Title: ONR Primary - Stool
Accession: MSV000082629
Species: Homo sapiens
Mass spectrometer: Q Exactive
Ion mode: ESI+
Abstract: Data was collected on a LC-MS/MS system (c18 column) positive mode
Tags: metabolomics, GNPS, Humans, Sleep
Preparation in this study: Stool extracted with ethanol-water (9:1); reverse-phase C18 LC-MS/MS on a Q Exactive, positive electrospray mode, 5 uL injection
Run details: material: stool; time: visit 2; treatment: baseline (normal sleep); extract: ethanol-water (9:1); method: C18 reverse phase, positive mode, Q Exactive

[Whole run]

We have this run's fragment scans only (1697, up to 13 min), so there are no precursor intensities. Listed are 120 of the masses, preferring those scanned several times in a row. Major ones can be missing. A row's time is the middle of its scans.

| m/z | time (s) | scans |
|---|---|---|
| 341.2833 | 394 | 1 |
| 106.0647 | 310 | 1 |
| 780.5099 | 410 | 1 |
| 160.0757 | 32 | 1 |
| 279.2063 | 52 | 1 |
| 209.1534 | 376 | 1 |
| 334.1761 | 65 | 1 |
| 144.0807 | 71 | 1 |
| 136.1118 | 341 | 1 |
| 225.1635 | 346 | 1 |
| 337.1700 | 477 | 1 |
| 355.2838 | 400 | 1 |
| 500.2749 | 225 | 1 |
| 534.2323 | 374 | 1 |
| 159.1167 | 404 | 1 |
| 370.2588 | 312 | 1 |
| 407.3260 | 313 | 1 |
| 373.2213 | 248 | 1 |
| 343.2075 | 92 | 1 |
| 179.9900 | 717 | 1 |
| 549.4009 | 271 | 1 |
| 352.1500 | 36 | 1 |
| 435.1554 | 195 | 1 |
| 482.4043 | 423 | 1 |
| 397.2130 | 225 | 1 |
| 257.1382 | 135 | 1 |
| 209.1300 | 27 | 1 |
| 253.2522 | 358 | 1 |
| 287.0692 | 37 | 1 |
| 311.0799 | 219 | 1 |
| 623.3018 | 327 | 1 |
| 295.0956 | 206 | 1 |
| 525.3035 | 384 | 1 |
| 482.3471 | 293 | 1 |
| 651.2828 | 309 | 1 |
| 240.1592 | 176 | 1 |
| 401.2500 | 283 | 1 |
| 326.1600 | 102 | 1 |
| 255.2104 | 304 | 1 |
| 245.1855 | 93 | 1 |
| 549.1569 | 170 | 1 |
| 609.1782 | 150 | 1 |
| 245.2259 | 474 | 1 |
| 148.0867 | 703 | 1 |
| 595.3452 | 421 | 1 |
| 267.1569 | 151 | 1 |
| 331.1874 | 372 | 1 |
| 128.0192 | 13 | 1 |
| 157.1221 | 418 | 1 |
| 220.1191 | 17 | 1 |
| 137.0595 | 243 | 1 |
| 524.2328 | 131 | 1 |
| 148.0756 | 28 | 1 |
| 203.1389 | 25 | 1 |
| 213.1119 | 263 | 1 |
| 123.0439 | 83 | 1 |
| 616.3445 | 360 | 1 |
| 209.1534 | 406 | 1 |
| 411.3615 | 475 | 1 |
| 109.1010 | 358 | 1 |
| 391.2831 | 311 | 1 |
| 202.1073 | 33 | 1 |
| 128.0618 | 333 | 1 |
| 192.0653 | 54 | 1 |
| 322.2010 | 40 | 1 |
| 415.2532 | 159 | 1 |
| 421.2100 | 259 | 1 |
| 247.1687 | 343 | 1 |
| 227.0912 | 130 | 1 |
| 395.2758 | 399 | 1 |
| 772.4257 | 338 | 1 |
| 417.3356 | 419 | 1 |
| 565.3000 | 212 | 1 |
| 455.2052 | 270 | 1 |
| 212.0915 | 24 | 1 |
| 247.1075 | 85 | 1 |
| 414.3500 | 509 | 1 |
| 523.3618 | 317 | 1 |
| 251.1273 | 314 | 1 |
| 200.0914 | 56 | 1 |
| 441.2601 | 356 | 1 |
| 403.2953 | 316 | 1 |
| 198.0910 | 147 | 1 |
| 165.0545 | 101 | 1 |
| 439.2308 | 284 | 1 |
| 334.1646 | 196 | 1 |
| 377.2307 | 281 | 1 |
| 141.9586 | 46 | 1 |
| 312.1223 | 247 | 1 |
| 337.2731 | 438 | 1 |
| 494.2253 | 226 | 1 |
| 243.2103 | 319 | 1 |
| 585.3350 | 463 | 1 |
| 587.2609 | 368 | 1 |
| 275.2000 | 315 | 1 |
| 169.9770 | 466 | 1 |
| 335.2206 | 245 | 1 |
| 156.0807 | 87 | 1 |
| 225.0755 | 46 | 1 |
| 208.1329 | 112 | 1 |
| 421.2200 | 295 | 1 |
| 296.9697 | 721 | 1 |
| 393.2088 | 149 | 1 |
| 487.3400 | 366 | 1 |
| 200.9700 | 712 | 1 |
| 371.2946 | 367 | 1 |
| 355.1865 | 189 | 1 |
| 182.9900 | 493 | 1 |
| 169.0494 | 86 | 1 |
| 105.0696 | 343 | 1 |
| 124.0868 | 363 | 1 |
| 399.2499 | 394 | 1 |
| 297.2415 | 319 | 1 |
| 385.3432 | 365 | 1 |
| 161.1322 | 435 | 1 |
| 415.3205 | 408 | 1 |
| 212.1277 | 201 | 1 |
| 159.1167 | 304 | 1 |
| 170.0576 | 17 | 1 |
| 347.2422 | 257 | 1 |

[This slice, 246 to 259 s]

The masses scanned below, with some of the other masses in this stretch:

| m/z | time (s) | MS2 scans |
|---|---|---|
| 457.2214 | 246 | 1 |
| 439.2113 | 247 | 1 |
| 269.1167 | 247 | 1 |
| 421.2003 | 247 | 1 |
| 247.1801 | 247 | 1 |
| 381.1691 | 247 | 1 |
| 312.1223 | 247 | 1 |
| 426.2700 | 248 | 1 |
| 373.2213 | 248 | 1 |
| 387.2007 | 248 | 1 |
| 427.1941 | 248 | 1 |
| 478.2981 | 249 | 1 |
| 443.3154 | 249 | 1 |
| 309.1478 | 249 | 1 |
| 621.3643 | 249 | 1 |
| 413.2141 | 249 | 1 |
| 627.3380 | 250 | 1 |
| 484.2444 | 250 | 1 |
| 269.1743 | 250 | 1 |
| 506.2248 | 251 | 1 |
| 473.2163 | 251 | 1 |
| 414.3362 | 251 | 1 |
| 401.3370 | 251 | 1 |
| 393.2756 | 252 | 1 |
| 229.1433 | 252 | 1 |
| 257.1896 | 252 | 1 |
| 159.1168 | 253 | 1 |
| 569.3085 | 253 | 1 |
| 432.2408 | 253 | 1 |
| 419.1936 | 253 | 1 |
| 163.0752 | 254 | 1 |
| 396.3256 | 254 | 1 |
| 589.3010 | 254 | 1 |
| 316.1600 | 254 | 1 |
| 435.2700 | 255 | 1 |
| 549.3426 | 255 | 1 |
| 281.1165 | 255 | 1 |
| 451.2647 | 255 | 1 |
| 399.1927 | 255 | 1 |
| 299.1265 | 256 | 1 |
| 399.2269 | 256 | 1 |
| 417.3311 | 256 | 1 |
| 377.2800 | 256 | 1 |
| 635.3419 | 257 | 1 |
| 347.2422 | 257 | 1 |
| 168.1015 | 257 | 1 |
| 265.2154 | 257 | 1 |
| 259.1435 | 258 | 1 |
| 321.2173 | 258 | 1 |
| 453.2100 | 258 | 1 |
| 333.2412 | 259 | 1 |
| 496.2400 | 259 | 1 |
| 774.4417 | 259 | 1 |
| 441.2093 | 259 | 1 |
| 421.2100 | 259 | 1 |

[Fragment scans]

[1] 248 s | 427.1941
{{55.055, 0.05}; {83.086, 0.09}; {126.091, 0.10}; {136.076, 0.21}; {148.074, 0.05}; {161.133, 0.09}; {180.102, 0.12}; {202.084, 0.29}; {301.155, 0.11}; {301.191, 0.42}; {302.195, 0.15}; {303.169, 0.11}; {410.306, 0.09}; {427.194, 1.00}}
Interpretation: Ion formula probably C19H32NaO9+. A better scan would help confirm this.

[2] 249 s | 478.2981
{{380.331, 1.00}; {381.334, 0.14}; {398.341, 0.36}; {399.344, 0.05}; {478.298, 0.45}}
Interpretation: Ion formula probably C27H44NO4S+. A better scan would help confirm this.
Peak assignments:
478.298 C27H44NO4S+ precursor
398.341 C27H44NO+
380.331 C27H42N+

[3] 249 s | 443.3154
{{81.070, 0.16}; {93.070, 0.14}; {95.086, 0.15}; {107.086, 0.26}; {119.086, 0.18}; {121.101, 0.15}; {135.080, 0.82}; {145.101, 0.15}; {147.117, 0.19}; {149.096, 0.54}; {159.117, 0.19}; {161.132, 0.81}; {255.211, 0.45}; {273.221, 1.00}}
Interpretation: The ion is C28H43O4+.
Peak assignments:
273.221 C19H29O+
255.211 C19H27+
161.132 C12H17+
159.117 C12H15+
149.096 C10H13O+
147.117 C11H15+
145.101 C11H13+
135.080 C9H11O+
121.101 C9H13+
119.086 C9H11+
107.086 C8H11+
95.086 C7H11+
93.070 C7H9+
81.070 C6H9+

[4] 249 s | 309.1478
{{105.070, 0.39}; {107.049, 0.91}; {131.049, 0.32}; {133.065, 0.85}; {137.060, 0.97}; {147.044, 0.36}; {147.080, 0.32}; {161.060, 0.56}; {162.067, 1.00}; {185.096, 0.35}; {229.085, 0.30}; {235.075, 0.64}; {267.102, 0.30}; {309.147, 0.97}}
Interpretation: The ion is C20H21O3+.
Peak assignments:
309.147 C20H21O3+ precursor
267.102 C17H15O3+
235.075 C16H11O2+
229.085 C14H13O3+
185.096 C13H13O+
162.067 C10H10O2+•
161.060 C10H9O2+
147.080 C10H11O+
147.044 C9H7O2+
137.060 C8H9O2+
133.065 C9H9O+
131.049 C9H7O+
107.049 C7H7O+
105.070 C8H9+

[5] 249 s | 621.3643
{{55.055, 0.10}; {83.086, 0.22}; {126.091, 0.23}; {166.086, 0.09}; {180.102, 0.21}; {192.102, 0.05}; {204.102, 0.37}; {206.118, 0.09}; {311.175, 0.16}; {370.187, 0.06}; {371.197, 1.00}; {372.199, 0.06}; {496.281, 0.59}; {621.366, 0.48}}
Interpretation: Ion formula probably C35H49N4O6+.
Peak assignments:
621.366 C35H49N4O6+ precursor
496.281 C28H38N3O5+
371.197 C21H27N2O4+
311.175 C19H23N2O2+
206.118 C12H16NO2+
204.102 C12H14NO2+
192.102 C11H14NO2+
180.102 C10H14NO2+
166.086 C9H12NO2+
126.091 C7H12NO+
83.086 C6H11+
55.055 C4H7+

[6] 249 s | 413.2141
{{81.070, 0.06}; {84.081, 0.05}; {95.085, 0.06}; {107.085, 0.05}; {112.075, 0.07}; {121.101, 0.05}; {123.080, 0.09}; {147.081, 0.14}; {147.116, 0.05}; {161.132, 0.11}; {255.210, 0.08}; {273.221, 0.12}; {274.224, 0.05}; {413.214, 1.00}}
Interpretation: By mass alone: 161.132 C12H17+, 147.116 C11H15+, 123.080 C8H11O+, 121.101 C9H13+, 112.075 C6H10NO+, 107.085 C8H11+, 95.085 C7H11+, 84.081 C5H10N+, 81.070 C6H9+. Commonly read as 84.081 (lysine or pipecolate immonium), though other structures fit.

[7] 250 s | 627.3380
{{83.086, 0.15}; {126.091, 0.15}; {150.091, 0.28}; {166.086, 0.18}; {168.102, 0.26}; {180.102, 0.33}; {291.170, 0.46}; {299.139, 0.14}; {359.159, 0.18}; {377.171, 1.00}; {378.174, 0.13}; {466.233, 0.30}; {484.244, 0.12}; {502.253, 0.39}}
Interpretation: Ion formula probably C33H47N4O8+.
Peak assignments:
502.253 C26H36N3O7+
484.244 C26H34N3O6+
466.233 C26H32N3O5+
377.171 C19H25N2O6+
359.159 C19H23N2O5+
299.139 C17H19N2O3+
291.170 C16H23N2O3+
180.102 C10H14NO2+
168.102 C9H14NO2+
166.086 C9H12NO2+
150.091 C9H12NO+
126.091 C7H12NO+
83.086 C6H11+

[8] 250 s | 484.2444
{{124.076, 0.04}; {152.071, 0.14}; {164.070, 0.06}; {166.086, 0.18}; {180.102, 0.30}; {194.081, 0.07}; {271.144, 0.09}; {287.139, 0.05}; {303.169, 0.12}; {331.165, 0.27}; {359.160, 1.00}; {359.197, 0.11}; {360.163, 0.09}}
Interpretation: Ion C26H34N3O6+, likely [M+H]+ of C26H33N3O6; structure open. Likely class: Tetrapyrroles and derivatives.
Peak assignments:
359.197 C20H27N2O4+
359.160 C19H23N2O5+
331.165 C18H23N2O4+
303.169 C17H23N2O3+
287.139 C16H19N2O3+
271.144 C16H19N2O2+
194.081 C10H12NO3+
180.102 C10H14NO2+
166.086 C9H12NO2+
164.070 C9H10NO2+
152.071 C8H10NO2+
124.076 C7H10NO+

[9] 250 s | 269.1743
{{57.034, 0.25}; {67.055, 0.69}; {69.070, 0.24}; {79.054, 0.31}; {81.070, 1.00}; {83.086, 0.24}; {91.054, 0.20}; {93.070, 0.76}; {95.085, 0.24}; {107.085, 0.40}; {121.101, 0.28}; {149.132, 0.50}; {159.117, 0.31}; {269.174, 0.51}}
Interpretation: The ion is C15H25O4+.
Peak assignments:
269.174 C15H25O4+ precursor
159.117 C12H15+
149.132 C11H17+
121.101 C9H13+
107.085 C8H11+
95.085 C7H11+
93.070 C7H9+
91.054 C7H7+
83.086 C6H11+
81.070 C6H9+
79.054 C6H7+
69.070 C5H9+
67.055 C5H7+
57.034 C3H5O+

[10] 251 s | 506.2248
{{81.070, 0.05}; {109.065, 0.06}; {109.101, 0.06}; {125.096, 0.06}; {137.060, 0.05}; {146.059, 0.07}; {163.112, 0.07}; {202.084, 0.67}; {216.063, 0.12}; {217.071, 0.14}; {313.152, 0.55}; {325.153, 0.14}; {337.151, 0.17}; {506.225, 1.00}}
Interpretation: Elutes with scan 8, and together they fit one molecule, C26H33N3O6, as [M+H]+ there and [M+Na]+ here. That would make the ion C26H33N3NaO6+.
Peak assignments:
506.225 C26H33N3NaO6+ precursor
337.151 C18H22N2NaO3+
325.153 C17H22N2NaO3+
313.152 C16H22N2NaO3+
217.071 C9H13O6+
216.063 C10H11NNaO3+
202.084 C10H13NNaO2+
163.112 C11H15O+
137.060 C8H9O2+
125.096 C8H13O+
109.101 C8H13+
109.065 C7H9O+
81.070 C6H9+

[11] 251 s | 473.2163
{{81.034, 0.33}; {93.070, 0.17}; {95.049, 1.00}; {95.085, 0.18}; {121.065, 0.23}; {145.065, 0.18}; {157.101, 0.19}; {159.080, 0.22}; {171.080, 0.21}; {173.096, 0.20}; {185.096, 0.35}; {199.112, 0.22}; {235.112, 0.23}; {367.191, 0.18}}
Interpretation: Ion C26H33O8+, likely [M+H]+ of C26H32O8; structure open.
Peak assignments:
367.191 C23H27O4+
235.112 C17H15O+
199.112 C14H15O+
185.096 C13H13O+
173.096 C12H13O+
171.080 C12H11O+
159.080 C11H11O+
157.101 C12H13+
145.065 C10H9O+
121.065 C8H9O+
95.085 C7H11+
95.049 C6H7O+
93.070 C7H9+
81.034 C5H5O+
Chance of each structure for C26H32O8 [M+H]+:
deoxylimonoic acid, CC1=C2CC(=O)OC(c3ccoc3)C2(C)CCC1C12COC(=O)CC1OC(C)(C)C2CC(=O)O: 0.26
C=C1C2CCC3(C)C(c4ccoc4)OC(=O)CC13OC1CC(=O)OC(C)(C)C(C(=O)OC)C12C: 0.06
CC1(C)OC2CC(=O)OCC23C1CC(=O)C1(C)C3CCC2(C)C(c3ccoc3)OC(=O)CC21O: 0.04
C=C1C2CCC3(C)C(c4ccoc4)OC(=O)CC13OC1CC(=O)C(C)(C)C(C(O)C(=O)O)C12C: 0.04
something else: 0.60

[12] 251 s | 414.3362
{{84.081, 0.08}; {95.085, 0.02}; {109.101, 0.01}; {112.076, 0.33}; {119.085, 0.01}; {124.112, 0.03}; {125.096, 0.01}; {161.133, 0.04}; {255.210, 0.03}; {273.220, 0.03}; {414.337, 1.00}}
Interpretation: The ion is C27H44NO2+.
Peak assignments:
414.337 C27H44NO2+ precursor
273.220 C19H29O+
255.210 C19H27+
161.133 C12H17+
125.096 C8H13O+
124.112 C8H14N+
119.085 C9H11+
112.076 C6H10NO+
109.101 C8H13+
95.085 C7H11+
84.081 C5H10N+

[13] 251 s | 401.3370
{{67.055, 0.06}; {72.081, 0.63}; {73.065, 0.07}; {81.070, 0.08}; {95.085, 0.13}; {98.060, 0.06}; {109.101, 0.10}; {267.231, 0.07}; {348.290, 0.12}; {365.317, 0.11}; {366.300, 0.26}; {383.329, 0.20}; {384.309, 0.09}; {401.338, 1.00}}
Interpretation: Ion C22H45N2O4+, likely [M+H]+ of C22H44N2O4; structure open.
Peak assignments:
401.338 C22H45N2O4+ precursor
384.309 C22H42NO4+
366.300 C22H40NO3+
365.317 C22H41N2O2+
348.290 C22H38NO2+
267.231 C17H31O2+
109.101 C8H13+
98.060 C5H8NO+
95.085 C7H11+
81.070 C6H9+
73.065 C4H9O+
72.081 C4H10N+
67.055 C5H7+

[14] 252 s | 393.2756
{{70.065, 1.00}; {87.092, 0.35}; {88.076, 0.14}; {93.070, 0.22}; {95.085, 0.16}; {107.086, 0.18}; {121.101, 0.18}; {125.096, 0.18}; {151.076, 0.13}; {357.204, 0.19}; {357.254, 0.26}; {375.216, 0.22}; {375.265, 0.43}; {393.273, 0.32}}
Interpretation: Ion C22H37N2O4+, likely [M+H]+ of C22H36N2O4; structure open. A better scan would help confirm this.
Peak assignments:
393.273 C22H37N2O4+ precursor
375.265 C22H35N2O3+
357.254 C22H33N2O2+
151.076 C9H11O2+
125.096 C8H13O+
121.101 C9H13+
107.086 C8H11+
95.085 C7H11+
93.070 C7H9+
88.076 C4H10NO+
87.092 C4H11N2+
70.065 C4H8N+

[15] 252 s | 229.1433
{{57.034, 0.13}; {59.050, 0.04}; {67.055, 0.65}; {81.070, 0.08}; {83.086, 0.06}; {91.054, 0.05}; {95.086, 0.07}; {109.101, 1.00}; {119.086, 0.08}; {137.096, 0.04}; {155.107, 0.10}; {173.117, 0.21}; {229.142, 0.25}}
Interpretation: Ion C12H21O4+, likely [M+H]+ of C12H20O4; structure open.
Peak assignments:
229.142 C12H21O4+ precursor
173.117 C9H17O3+
155.107 C9H15O2+
137.096 C9H13O+
119.086 C9H11+
109.101 C8H13+
95.086 C7H11+
91.054 C7H7+
83.086 C6H11+
81.070 C6H9+
67.055 C5H7+
59.050 C3H7O+
57.034 C3H5O+

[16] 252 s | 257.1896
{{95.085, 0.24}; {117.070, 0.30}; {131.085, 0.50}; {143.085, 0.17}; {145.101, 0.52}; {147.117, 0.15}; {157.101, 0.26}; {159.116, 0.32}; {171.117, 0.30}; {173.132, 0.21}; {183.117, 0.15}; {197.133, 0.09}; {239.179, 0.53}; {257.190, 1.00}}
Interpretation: The ion is C18H25O+.
Peak assignments:
257.190 C18H25O+ precursor
239.179 C18H23+
197.133 C15H17+
183.117 C14H15+
173.132 C13H17+
171.117 C13H15+
159.116 C12H15+
157.101 C12H13+
147.117 C11H15+
145.101 C11H13+
143.085 C11H11+
131.085 C10H11+
117.070 C9H9+
95.085 C7H11+

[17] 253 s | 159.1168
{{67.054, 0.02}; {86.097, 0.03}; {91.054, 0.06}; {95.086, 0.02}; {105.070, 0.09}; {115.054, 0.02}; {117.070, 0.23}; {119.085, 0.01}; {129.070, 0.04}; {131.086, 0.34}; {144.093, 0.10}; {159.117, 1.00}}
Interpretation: The ion is C12H15+. May be an in-source fragment.
Peak assignments:
159.117 C12H15+ precursor
144.093 C11H12+•
131.086 C10H11+
129.070 C10H9+
119.085 C9H11+
117.070 C9H9+
115.054 C9H7+
105.070 C8H9+
95.086 C7H11+
91.054 C7H7+
67.054 C5H7+

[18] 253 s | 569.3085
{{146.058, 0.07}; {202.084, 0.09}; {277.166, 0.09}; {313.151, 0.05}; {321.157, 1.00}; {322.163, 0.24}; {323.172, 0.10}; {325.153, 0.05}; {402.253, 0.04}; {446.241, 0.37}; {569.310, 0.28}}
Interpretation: Ion C32H42N4NaO4+, likely [M+Na]+ of C32H42N4O4; structure open. This ion alone may not settle the call.
Peak assignments:
569.310 C32H42N4NaO4+ precursor
446.241 C25H33N3NaO3+
325.153 C17H22N2NaO3+
321.157 C18H22N2NaO2+
313.151 C16H22N2NaO3+
277.166 C14H21N4O2+
202.084 C10H13NNaO2+
146.058 C7H9NNaO+

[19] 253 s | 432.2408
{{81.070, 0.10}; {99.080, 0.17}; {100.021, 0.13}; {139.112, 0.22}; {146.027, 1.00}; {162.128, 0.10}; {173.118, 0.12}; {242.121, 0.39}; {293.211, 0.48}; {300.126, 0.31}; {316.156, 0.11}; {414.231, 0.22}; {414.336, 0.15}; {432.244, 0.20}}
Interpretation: Ion C21H38NO6S+, likely [M+H]+ of C21H37NO6S; structure open.
Peak assignments:
432.244 C21H38NO6S+ precursor
414.231 C21H36NO5S+
300.126 C14H22NO4S+
293.211 C18H29O3+
242.121 C12H20NO2S+
173.118 C9H17O3+
162.128 C11H16N+
146.027 C5H8NO2S+
139.112 C9H15O+
100.021 C4H6NS+
99.080 C6H11O+
81.070 C6H9+

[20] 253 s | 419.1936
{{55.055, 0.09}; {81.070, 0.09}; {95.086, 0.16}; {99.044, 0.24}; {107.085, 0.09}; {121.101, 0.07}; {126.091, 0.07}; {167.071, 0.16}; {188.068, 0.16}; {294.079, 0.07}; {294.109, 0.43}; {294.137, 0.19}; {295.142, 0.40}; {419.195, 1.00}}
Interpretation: Ion formula probably C23H28N2NaO4+.
Peak assignments:
419.195 C23H28N2NaO4+ precursor
295.142 C16H20N2NaO2+
294.109 C16H17NNaO3+
188.068 C9H11NNaO2+
167.071 C9H11O3+
126.091 C7H12NO+
121.101 C9H13+
107.085 C8H11+
99.044 C5H7O2+
95.086 C7H11+
81.070 C6H9+
55.055 C4H7+

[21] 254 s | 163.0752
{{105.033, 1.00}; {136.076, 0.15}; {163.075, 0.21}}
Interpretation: The ion is C10H11O2+.
Peak assignments:
163.075 C10H11O2+ precursor
105.033 C7H5O+
Chance of each structure:
Allyl benzoate, C=CCOC(=O)c1ccccc1 as [M+H]+: 0.38
Benzoylacetone, CC(=O)CC(=O)c1ccccc1 as [M+H]+: 0.11
3-hydroxypropyl benzoate, O=C(OCCCO)c1ccccc1 as [M+H-H2O]+: 0.06
something else: 0.45

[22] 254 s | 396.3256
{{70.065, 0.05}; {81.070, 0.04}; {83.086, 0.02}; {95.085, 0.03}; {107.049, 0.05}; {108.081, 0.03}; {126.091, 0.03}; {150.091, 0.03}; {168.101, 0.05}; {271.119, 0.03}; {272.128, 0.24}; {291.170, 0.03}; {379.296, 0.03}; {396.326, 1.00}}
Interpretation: The ion is C27H42NO+. This ion alone may not settle the call.

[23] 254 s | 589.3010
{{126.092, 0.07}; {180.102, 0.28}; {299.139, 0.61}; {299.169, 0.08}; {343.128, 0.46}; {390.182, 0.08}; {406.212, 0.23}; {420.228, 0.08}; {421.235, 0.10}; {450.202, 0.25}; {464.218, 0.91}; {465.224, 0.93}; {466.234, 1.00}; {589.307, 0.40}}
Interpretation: Ion formula probably C33H41N4O6+. This ion alone may not settle the call.
Peak assignments:
589.307 C33H41N4O6+ precursor
466.234 C26H32N3O5+
464.218 C26H30N3O5+
450.202 C25H28N3O5+
421.235 C25H31N3O3+•
420.228 C25H30N3O3+
406.212 C24H28N3O3+
390.182 C23H24N3O3+
343.128 C18H19N2O5+
299.139 C17H19N2O3+
180.102 C10H14NO2+
126.092 C7H12NO+

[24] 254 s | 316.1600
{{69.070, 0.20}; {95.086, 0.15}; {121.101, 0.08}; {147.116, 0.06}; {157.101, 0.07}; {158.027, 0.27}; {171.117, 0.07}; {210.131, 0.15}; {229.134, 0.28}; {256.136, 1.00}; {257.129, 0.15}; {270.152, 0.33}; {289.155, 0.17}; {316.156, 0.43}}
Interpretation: Ion formula probably C15H26NO4S+.
Peak assignments:
316.156 C15H26NO4S+ precursor
270.152 C14H24NO2S+
256.136 C13H22NO2S+
210.131 C12H20NS+
171.117 C13H15+
158.027 C6H8NO2S+
157.101 C12H13+
147.116 C11H15+
121.101 C9H13+
95.086 C7H11+
69.070 C5H9+

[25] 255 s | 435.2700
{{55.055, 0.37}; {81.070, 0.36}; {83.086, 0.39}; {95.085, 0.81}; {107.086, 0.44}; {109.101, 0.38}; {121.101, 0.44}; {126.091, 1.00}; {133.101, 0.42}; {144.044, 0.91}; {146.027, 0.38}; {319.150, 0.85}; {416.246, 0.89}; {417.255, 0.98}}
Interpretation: Ion formula probably C23H40NaO6+. This spectrum alone may not be enough to confirm it.
Peak assignments:
133.101 C10H13+
121.101 C9H13+
109.101 C8H13+
107.086 C8H11+
95.085 C7H11+
83.086 C6H11+
81.070 C6H9+
55.055 C4H7+
Chance of each structure for C23H40O6 [M+Na]+:
2,4-diacetyloxyheptadec-16-enyl acetate, C=CCCCCCCCCCCCC(CC(COC(C)=O)OC(C)=O)OC(C)=O: 0.13
something else: 0.87

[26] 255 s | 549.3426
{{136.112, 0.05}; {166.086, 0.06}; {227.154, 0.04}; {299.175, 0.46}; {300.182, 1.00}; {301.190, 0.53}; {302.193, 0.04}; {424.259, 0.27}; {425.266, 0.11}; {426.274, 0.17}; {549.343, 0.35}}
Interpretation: The ion is C32H45N4O4+. A better scan would help confirm this.
Peak assignments:
549.343 C32H45N4O4+ precursor
426.274 C25H36N3O3+
425.266 C25H35N3O3+•
424.259 C25H34N3O3+
300.182 C18H24N2O2+•
299.175 C18H23N2O2+
227.154 C15H19N2+
166.086 C9H12NO2+
136.112 C9H14N+

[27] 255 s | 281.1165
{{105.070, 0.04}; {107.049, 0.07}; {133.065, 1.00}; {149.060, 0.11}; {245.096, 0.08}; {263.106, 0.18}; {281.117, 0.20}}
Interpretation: The ion is C18H17O3+. Likely class: Furanoid lignans.
Peak assignments:
281.117 C18H17O3+ precursor
263.106 C18H15O2+
245.096 C18H13O+
149.060 C9H9O2+
133.065 C9H9O+
107.049 C7H7O+
105.070 C8H9+

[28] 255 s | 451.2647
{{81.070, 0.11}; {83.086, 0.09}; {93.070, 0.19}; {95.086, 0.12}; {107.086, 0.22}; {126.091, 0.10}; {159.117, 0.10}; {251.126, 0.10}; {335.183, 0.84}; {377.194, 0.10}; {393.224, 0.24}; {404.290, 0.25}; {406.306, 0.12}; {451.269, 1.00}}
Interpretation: By mass alone: 159.117 C12H15+, 126.091 C7H12NO+, 107.086 C8H11+, 95.086 C7H11+, 93.070 C7H9+, 83.086 C6H11+, 81.070 C6H9+.

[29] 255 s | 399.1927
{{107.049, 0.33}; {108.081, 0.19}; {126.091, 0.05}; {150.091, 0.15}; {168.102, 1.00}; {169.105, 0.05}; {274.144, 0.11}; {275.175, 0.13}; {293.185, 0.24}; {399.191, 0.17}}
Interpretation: By mass alone: 150.091 C9H12NO+, 108.081 C7H10N+, 107.049 C7H7O+. Tentative formulas, best first: C19H31N2O5S+ 0.11.

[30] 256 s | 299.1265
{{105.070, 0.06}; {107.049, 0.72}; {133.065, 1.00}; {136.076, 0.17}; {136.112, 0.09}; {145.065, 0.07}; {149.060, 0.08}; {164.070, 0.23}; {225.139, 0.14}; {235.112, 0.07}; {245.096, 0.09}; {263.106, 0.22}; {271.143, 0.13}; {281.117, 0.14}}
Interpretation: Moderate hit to Enterolactone, C1(Cc2cccc(O)c2)C(=O)OCC1Cc1cccc(O)c1; C18H18O4 as [M+H]+. The formula is firmer than the structure.
Peak assignments:
281.117 C18H17O3+
263.106 C18H15O2+
245.096 C18H13O+
235.112 C17H15O+
149.060 C9H9O2+
145.065 C10H9O+
133.065 C9H9O+
107.049 C7H7O+
105.070 C8H9+

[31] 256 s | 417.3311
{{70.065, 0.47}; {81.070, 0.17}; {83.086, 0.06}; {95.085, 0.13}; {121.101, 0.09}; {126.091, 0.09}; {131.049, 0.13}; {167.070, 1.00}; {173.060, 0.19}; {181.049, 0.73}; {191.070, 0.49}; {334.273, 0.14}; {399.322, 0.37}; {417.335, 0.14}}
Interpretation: Ion formula probably C22H45N2O5+.
Peak assignments:
417.335 C22H45N2O5+ precursor
399.322 C22H43N2O4+
334.273 C21H36NO2+
191.070 C11H11O3+
181.049 C9H9O4+
173.060 C11H9O2+
167.070 C9H11O3+
131.049 C9H7O+
126.091 C7H12NO+
121.101 C9H13+
95.085 C7H11+
83.086 C6H11+
81.070 C6H9+
70.065 C4H8N+
Chance of each structure for C22H44N2O5 [M+H]+:
CCNCC(O)(CCC(CO)CCCCCCC1CCC(O)C(C)N1)CC(=O)O: 0.11
something else: 0.89

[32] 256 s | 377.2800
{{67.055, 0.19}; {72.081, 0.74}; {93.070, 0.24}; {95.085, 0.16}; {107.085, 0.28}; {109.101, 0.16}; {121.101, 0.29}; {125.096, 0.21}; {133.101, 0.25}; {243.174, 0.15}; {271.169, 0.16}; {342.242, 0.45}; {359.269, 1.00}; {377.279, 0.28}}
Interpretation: Ion C22H37N2O3+, likely [M+H]+ of C22H36N2O3; structure open.
Peak assignments:
377.279 C22H37N2O3+ precursor
359.269 C22H35N2O2+
342.242 C22H32NO2+
243.174 C17H23O+
133.101 C10H13+
125.096 C8H13O+
121.101 C9H13+
109.101 C8H13+
107.085 C8H11+
95.085 C7H11+
93.070 C7H9+
72.081 C4H10N+
67.055 C5H7+

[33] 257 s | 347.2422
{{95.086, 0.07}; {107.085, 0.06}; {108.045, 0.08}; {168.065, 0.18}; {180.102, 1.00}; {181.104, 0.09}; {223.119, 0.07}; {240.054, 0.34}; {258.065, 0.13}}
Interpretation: By mass alone: 108.045 C6H6NO+, 107.085 C8H11+, 95.086 C7H11+.

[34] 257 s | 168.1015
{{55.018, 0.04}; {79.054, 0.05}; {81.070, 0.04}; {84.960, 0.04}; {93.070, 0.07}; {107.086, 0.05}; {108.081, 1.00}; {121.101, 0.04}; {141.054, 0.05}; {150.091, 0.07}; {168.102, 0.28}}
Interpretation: The ion is C9H14NO2+.
Peak assignments:
168.102 C9H14NO2+ precursor
150.091 C9H12NO+
108.081 C7H10N+
107.086 C8H11+
93.070 C7H9+
81.070 C6H9+
79.054 C6H7+
55.018 C3H3O+

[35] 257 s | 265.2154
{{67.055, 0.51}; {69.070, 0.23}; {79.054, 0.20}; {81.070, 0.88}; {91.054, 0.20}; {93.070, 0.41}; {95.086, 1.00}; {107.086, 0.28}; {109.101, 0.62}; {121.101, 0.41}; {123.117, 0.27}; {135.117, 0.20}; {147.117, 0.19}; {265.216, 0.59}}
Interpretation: The ion is C17H29O2+.
Peak assignments:
265.216 C17H29O2+ precursor
147.117 C11H15+
135.117 C10H15+
123.117 C9H15+
121.101 C9H13+
109.101 C8H13+
107.086 C8H11+
95.086 C7H11+
93.070 C7H9+
91.054 C7H7+
81.070 C6H9+
79.054 C6H7+
69.070 C5H9+
67.055 C5H7+

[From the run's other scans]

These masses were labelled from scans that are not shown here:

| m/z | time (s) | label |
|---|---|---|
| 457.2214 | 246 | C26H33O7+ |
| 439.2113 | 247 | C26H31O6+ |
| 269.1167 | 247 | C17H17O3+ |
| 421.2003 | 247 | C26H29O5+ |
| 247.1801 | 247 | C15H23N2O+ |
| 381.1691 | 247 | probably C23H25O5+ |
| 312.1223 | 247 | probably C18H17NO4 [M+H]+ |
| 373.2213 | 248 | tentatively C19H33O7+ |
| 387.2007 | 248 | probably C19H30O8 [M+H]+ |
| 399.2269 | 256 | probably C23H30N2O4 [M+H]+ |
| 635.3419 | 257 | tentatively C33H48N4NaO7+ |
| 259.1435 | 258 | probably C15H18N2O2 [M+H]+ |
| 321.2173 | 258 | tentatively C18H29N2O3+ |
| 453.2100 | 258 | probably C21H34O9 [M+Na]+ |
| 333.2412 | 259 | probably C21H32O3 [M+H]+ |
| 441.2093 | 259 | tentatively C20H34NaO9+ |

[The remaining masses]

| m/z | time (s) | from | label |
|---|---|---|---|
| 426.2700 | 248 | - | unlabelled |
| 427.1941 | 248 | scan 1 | tentatively C19H32NaO9+ |
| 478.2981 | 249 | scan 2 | tentatively C27H44NO4S+ |
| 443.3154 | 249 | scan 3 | C28H43O4+ |
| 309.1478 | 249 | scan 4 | C20H21O3+ |
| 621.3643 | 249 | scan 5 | tentatively C35H49N4O6+ |
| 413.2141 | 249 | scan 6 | unlabelled |
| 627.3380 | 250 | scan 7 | tentatively C33H47N4O8+ |
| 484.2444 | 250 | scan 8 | probably C26H33N3O6 [M+H]+ |
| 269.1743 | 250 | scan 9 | C15H25O4+ |
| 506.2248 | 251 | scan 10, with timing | probably [M+Na]+ of the molecule that gives 484.2444 (C26H33N3O6) |
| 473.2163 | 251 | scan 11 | probably C26H32O8 [M+H]+ |
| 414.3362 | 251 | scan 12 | C27H44NO2+ |
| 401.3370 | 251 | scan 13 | probably C22H44N2O4 [M+H]+ |
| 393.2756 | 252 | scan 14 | probably C22H36N2O4 [M+H]+ |
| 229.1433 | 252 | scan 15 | probably C12H20O4 [M+H]+ |
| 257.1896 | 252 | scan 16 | C18H25O+ |
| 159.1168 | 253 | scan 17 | C12H15+ |
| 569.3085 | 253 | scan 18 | probably C32H42N4O4 [M+Na]+ |
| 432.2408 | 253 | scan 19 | probably C21H37NO6S [M+H]+ |
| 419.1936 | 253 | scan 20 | tentatively C23H28N2NaO4+ |
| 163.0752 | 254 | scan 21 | C10H11O2+ |
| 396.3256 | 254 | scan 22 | probably C27H42NO+ |
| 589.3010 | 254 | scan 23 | tentatively C33H41N4O6+ |
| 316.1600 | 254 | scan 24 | tentatively C15H26NO4S+ |
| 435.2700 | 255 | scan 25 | tentatively C23H40NaO6+ |
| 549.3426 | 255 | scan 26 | probably C32H45N4O4+ |
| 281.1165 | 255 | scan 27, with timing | probably [M+H-H2O]+ of the molecule that gives 299.1265 (tentatively Enterolactone or an isomer) |
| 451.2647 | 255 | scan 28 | unlabelled |
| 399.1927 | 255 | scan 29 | unlabelled |
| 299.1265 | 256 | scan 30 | tentatively Enterolactone or an isomer, C18H18O4 [M+H]+ |
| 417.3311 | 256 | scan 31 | tentatively C22H45N2O5+ |
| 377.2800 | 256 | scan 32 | probably C22H36N2O3 [M+H]+ |
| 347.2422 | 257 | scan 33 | unlabelled |
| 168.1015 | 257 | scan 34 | C9H14NO2+ |
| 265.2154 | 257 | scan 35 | C17H29O2+ |
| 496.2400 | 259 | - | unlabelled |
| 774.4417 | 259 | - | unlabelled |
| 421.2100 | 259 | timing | probably [M+Na]+ of the molecule that gives 399.2269 (C23H30N2O4) |

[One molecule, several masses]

- At 250 s, 2 masses probably come from one molecule, C26H33N3O6: 484.2444 [M+H]+ and 506.2248 [M+Na]+.
- At 256 s, 2 masses probably come from one molecule, tentatively Enterolactone or an isomer (C18H18O4): 299.1265 [M+H]+ and 281.1165 [M+H-H2O]+.
- At 256 s, 2 masses probably come from one molecule, C23H30N2O4: 399.2269 [M+H]+ and 421.2100 [M+Na]+.